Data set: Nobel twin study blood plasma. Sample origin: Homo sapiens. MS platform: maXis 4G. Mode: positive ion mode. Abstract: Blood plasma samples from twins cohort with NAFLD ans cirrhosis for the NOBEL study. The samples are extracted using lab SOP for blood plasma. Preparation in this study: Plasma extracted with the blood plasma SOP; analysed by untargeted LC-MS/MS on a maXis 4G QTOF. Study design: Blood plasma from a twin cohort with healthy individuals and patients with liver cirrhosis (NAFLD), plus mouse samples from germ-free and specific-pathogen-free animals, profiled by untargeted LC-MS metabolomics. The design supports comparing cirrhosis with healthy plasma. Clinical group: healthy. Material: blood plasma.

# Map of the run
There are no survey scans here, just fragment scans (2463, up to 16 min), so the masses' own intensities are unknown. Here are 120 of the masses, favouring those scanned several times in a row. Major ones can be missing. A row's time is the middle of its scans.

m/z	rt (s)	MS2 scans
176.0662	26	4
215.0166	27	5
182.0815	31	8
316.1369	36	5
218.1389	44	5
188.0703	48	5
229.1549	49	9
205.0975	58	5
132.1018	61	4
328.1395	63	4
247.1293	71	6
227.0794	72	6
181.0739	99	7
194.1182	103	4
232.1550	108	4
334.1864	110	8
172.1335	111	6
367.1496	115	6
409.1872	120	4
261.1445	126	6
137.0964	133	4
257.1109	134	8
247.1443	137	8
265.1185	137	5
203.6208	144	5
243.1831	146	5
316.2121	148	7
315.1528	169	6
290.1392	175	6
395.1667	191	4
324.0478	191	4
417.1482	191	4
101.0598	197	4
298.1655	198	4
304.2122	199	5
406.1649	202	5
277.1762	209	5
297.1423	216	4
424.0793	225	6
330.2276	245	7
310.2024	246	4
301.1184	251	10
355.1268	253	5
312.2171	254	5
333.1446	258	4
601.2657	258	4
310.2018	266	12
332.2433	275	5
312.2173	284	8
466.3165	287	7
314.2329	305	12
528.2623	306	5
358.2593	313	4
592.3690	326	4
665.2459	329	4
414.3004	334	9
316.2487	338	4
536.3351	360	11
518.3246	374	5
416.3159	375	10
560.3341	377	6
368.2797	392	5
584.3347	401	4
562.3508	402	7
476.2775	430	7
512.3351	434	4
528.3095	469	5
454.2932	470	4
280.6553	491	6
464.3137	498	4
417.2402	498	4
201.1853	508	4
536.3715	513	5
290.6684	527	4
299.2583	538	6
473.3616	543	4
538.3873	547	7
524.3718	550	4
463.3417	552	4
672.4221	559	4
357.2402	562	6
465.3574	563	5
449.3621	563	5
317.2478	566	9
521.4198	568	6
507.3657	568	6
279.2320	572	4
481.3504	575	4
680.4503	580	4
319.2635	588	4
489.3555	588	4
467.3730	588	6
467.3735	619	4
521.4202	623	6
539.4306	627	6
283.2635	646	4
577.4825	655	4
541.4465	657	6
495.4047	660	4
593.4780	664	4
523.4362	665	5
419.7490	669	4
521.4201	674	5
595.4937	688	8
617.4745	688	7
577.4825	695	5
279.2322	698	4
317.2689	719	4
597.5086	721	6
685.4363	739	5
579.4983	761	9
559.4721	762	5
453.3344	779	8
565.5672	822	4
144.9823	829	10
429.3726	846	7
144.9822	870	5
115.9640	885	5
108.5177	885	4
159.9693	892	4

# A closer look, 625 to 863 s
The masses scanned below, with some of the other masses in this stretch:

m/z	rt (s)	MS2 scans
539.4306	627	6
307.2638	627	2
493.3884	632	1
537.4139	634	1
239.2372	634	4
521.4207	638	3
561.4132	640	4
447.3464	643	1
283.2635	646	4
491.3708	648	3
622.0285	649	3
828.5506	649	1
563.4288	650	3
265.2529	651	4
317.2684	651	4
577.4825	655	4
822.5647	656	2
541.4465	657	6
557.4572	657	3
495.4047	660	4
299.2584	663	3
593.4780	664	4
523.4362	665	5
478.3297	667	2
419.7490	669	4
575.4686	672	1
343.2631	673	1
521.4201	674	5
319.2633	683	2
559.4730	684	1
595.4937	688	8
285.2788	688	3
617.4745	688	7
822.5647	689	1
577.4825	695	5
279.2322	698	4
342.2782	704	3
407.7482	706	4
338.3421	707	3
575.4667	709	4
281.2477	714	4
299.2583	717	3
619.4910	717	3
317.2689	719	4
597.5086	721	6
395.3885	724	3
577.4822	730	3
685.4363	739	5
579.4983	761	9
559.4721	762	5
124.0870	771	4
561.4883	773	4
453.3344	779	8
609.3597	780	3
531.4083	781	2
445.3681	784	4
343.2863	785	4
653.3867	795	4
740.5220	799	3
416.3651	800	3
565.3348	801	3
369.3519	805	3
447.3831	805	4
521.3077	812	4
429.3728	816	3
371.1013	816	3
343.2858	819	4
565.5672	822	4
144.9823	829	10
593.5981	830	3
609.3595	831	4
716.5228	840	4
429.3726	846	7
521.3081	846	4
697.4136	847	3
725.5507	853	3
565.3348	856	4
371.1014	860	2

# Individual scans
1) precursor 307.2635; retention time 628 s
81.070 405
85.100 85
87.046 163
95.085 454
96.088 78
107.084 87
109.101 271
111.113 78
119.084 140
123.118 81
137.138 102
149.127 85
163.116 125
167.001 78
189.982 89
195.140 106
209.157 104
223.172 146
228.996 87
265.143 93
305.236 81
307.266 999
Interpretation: Small ions: 123.118 C9H15+, 109.101 C8H13+, 81.070 C6H9+.

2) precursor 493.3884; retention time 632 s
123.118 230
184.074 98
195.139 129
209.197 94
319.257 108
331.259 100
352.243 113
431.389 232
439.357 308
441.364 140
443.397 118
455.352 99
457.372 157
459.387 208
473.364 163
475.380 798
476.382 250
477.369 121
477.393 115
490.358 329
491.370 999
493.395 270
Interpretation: Ion formula probably C30H53O5+.

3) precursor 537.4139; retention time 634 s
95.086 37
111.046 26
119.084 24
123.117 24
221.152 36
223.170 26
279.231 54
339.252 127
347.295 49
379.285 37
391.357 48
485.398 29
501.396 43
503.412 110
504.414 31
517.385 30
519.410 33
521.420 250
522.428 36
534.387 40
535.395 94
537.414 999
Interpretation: Ion formula probably C30H58NaO6+. This scan alone may not settle the call.

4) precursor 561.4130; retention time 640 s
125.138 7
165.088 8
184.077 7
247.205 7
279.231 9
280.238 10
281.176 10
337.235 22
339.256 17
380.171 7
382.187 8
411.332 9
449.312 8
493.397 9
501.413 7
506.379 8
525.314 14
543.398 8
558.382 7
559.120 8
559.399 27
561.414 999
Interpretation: Ion formula probably C32H58NaO6+. Another ion of the same compound would help confirm this.

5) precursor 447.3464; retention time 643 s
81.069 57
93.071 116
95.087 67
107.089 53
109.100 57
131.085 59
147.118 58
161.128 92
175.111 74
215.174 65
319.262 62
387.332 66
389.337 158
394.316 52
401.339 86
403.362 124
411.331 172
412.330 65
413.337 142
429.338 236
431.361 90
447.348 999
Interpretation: Ion formula C28H47O4+; adduct and structure open.

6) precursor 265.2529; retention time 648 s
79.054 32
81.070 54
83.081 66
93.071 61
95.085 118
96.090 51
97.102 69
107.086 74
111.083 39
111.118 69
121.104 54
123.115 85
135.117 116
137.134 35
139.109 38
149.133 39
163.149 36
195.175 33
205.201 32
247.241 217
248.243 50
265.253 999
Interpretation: Ion formula C18H33O+; adduct and structure open.

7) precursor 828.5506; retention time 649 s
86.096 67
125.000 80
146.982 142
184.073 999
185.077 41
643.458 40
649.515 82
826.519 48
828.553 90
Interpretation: Ion formula probably C46H80NNaO8P+. Confidence 0.63. Class: Glycerophospholipids.
Peaks:
  828.553 = C46H80NNaO8P+ (precursor)
  146.982 = C2H5NaO4P+
  86.096 = C5H12N+

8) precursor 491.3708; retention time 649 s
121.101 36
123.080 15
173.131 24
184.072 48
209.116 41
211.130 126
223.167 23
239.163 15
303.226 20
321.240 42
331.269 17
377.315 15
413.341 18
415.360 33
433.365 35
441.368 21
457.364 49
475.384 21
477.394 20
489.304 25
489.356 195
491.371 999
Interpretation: Ion formula probably C28H52NaO5+.

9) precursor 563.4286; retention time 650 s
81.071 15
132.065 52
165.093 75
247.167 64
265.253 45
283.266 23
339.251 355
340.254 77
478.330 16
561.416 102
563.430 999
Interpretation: Ion C32H60NaO6+, likely [M+Na]+ of C32H60O6; structure open. This scan alone may not settle the call. Confidence 0.72.
Peaks:
  563.430 = C32H60NaO6+ (precursor)
  339.251 = C18H36NaO4+
  265.253 = C18H33O+
  247.167 = C14H24NaO2+
  81.071 = C6H9+

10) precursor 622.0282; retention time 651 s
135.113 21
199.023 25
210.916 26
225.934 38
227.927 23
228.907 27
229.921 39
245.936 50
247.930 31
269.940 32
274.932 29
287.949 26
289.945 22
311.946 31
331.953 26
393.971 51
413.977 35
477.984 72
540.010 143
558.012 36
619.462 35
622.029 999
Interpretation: Losses from the precursor: CH2O2 + H2O to 558.012. Small ions: 135.113 C5H15N2O2+.

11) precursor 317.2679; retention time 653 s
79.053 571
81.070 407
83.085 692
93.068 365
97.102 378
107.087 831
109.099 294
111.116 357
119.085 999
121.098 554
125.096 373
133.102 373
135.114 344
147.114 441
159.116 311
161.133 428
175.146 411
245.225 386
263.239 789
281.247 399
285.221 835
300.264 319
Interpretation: Ion formula C18H37O4+; adduct and structure open. This scan alone may not settle the call.

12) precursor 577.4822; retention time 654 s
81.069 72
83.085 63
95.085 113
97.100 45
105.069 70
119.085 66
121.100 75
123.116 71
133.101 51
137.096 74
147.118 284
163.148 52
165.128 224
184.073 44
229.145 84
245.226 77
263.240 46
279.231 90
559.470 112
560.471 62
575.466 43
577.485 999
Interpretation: Ion formula probably C36H65O5+. This scan alone may not settle the call. Confidence 0.86.
Peaks:
  577.485 = C36H65O5+ (precursor)
  245.226 = C18H29+
  165.128 = C11H17O+
  163.148 = C12H19+
  147.118 = C11H15+
  137.096 = C9H13O+
  133.101 = C10H13+
  123.116 = C9H15+
  121.100 = C9H13+
  119.085 = C9H11+
  97.100 = C7H13+
  95.085 = C7H11+
  83.085 = C6H11+
  81.069 = C6H9+

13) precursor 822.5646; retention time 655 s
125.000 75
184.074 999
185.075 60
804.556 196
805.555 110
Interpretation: Probably PC 38:6;O, C46H80NO9P, as [M+H]+. Confidence 0.90.
Peaks:
  804.556 = C46H79NO8P+
  184.074 = C5H15NO4P+
  125.000 = C2H6O4P+

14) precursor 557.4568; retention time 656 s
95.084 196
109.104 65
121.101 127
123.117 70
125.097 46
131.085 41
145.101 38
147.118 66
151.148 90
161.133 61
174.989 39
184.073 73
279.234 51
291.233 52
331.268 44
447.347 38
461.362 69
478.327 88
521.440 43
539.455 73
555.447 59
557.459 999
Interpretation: Small ions: 161.133 C12H17+, 123.117 C9H15+, 121.101 C9H13+.

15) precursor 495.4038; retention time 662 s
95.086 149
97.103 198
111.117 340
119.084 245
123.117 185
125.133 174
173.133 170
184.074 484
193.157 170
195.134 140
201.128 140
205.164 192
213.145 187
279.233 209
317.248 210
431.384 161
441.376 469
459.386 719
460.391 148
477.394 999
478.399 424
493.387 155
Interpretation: Losses from the precursor: H2O to 477.394. Small ions: 173.133 C13H17+, 125.133 C9H17+, 123.117 C9H15+, 111.117 C8H15+.

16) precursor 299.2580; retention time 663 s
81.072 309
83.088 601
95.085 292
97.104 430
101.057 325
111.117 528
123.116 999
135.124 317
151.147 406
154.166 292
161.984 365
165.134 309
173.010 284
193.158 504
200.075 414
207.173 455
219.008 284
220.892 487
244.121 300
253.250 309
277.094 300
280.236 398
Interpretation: Ion formula probably C18H35O3+.

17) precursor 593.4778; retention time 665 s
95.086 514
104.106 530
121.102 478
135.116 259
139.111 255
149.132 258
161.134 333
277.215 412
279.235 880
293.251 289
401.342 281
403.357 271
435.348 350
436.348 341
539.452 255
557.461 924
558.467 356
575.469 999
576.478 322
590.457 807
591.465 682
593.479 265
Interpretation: Ion formula probably C36H65O6+.

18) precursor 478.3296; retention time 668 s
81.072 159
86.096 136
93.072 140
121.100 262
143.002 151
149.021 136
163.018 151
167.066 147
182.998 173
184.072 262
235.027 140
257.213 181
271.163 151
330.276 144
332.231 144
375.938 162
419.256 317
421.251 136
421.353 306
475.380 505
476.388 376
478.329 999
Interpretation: Ion formula probably C24H49NO6P+. This scan alone may not settle the call.

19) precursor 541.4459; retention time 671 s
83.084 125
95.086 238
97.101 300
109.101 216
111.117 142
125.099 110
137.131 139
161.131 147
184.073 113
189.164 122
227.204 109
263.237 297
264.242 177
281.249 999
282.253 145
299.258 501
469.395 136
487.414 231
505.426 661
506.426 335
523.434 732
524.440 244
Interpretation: Ion C32H61O6+, likely [M+H]+ of C32H60O6; structure open.

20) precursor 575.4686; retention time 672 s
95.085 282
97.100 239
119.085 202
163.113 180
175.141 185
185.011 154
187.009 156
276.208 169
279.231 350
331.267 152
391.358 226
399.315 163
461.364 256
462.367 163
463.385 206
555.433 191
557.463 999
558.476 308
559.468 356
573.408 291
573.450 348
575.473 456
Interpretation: Ion formula probably C36H63O5+. This scan alone may not settle the call.

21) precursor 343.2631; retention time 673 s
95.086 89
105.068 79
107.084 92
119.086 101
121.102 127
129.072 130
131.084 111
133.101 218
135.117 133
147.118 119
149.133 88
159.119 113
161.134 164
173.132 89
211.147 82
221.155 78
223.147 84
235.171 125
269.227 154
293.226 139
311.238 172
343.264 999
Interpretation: Ion formula C23H35O2+; adduct and structure open.

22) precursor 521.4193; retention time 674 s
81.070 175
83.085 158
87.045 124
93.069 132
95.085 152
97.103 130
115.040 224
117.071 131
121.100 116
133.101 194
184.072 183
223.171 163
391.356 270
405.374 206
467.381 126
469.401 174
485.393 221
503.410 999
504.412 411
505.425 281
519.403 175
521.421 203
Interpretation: Ion formula probably C32H57O5+. This scan alone may not settle the call. Confidence 0.89.
Peaks:
  521.421 = C32H57O5+ (precursor)
  503.410 = C32H55O4+
  405.374 = C27H49O2+
  391.356 = C26H47O2+
  133.101 = C10H13+
  117.071 = C9H9+
  115.040 = C5H7O3+
  95.085 = C7H11+
  93.069 = C7H9+
  87.045 = C4H7O2+
  83.085 = C6H11+
  81.070 = C6H9+

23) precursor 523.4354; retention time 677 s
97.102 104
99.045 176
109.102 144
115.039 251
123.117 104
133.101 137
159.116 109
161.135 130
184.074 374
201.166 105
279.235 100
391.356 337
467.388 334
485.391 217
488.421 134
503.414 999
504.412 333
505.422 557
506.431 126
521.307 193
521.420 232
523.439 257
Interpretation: Small ions: 133.101 C10H13+, 123.117 C9H15+, 115.039 C5H7O3+, 109.102 C8H13+, 97.102 C7H13+.

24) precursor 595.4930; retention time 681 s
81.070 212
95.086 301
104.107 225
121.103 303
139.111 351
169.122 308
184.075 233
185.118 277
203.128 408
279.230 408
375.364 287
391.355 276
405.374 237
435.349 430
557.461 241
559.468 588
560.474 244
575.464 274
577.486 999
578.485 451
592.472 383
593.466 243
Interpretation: Ion formula C36H67O6+; adduct and structure open.

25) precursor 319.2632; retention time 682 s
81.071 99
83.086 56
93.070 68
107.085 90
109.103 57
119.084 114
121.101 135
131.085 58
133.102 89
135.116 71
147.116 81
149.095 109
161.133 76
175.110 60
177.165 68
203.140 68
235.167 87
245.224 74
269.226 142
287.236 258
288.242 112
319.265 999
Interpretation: Tentatively the lipid FA 20:4 methyl ester (C21H34O2, [M+H]+).

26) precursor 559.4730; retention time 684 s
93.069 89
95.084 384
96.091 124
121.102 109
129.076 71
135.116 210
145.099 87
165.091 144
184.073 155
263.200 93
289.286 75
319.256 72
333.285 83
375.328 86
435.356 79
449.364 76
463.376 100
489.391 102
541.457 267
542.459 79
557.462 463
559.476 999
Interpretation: Small ions: 121.102 C9H13+.

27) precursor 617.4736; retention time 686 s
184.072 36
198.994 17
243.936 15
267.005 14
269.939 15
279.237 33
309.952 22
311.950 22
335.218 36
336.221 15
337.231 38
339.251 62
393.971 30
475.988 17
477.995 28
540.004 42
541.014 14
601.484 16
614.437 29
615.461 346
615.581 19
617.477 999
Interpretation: Ion formula probably C36H66NaO6+. This scan alone may not settle the call.

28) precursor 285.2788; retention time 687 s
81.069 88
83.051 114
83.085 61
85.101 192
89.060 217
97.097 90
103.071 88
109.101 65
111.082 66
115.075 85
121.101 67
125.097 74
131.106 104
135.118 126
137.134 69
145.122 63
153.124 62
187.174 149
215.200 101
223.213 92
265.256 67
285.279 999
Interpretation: Ion formula C18H37O2+; adduct and structure open.

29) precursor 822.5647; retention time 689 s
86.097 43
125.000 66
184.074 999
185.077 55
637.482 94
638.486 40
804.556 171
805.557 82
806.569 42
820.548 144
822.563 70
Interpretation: Probably PC 38:6;O, C46H80NO9P, as [M+H]+. Confidence 0.87.
Peaks:
  822.563 = C46H81NO9P+ (precursor)
  804.556 = C46H79NO8P+
  184.074 = C5H15NO4P+
  125.000 = C2H6O4P+
  86.097 = C5H12N+

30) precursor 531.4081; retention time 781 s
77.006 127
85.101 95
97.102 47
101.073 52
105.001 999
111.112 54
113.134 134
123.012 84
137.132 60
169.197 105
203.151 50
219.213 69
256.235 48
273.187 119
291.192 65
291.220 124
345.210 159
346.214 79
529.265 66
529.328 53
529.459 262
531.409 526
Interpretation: Ion C30H59O5S+, likely [M+H]+ of C30H58O5S; structure open. Confidence 0.86.
Chance of each structure for C30H58O5S [M+H]+:
  Didodecyl 3,3'-sulphinylbispropionate, CCCCCCCCCCCCOC(=O)CC[S+]([O-])CCC(=O)OCCCCCCCCCCCC, p=0.18
  CCCCCCCCCCCCOC(=O)CCSCCC(=O)OCCCCCCC(O)CCCCC, p=0.08
  other, p=0.74
Peaks:
  531.409 = C30H59O5S+ (precursor)
  345.210 = C18H33O4S+
  137.132 = C10H17+
  123.012 = C3H7O3S+
  105.001 = C3H5O2S+
  97.102 = C7H13+
  85.101 = C6H13+
  77.006 = C2H5OS+

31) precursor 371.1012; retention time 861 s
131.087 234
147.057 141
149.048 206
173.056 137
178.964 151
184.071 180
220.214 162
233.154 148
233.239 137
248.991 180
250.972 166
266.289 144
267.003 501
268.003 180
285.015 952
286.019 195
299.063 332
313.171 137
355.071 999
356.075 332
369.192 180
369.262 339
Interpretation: Small ions: 173.056 C6H9N2O4+.

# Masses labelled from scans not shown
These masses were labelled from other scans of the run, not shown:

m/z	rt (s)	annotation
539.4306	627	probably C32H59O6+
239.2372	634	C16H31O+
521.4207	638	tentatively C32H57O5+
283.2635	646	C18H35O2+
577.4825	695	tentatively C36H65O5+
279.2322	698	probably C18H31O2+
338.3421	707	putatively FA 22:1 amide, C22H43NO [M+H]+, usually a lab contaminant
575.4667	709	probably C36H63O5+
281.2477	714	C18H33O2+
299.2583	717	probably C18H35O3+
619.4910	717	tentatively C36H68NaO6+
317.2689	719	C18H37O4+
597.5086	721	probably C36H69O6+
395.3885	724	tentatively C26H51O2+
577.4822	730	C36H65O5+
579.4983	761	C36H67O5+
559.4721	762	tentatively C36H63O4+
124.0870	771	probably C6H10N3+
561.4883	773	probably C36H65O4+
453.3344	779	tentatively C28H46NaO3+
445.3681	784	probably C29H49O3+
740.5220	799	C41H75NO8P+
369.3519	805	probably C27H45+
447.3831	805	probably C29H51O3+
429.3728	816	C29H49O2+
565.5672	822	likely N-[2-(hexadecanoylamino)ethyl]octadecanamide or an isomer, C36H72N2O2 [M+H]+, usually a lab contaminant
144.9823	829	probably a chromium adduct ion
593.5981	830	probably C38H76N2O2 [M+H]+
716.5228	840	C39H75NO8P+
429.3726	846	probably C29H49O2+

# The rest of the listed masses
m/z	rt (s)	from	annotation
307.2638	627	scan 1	unknown
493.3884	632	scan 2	tentatively C30H53O5+
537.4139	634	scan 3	tentatively C30H58NaO6+
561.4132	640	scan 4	tentatively C32H58NaO6+
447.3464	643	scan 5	probably C28H47O4+
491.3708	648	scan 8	tentatively C28H52NaO5+
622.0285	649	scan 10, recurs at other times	unknown (perhaps background, or a peak's tail)
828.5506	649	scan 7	tentatively C46H80NNaO8P+
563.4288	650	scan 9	probably C32H60O6 [M+Na]+
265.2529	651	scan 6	probably C18H33O+
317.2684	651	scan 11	probably C18H37O4+
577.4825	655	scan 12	tentatively C36H65O5+
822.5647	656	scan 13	likely PC 38:6;O, C46H80NO9P [M+H]+
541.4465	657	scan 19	probably C32H60O6 [M+H]+
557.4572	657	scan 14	unknown
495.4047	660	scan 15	unknown
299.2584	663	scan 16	tentatively C18H35O3+
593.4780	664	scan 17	tentatively C36H65O6+
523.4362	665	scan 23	unknown
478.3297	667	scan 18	tentatively C24H49NO6P+
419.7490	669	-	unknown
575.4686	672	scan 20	tentatively C36H63O5+
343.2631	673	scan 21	probably C23H35O2+
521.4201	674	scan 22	tentatively C32H57O5+
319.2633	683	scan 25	tentatively FA 20:4 methyl ester, C21H34O2 [M+H]+
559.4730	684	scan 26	unknown
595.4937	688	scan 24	probably C36H67O6+
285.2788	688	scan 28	probably C18H37O2+
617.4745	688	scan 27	tentatively C36H66NaO6+
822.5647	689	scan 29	likely PC 38:6;O, C46H80NO9P [M+H]+
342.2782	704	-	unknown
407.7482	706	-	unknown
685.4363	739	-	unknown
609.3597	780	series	probably a PEG-type polymer or detergent, in a series 44.026 Da apart in neutral mass
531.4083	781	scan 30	probably C30H58O5S [M+H]+
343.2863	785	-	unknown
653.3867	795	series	probably a PEG-type polymer or detergent, in a series 44.026 Da apart in neutral mass
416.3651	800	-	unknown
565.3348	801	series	probably a PEG-type polymer or detergent, in a series 44.026 Da apart in neutral mass
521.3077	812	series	probably a PEG-type polymer or detergent, in a series 44.026 Da apart in neutral mass
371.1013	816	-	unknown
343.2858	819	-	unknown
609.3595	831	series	probably a PEG-type polymer or detergent, in a series 44.026 Da apart in neutral mass
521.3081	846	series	probably a PEG-type polymer or detergent, in a series 44.026 Da apart in neutral mass
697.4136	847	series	probably a PEG-type polymer or detergent, in a series 44.026 Da apart in neutral mass
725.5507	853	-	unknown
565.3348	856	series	probably a PEG-type polymer or detergent, in a series 44.026 Da apart in neutral mass
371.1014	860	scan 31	unknown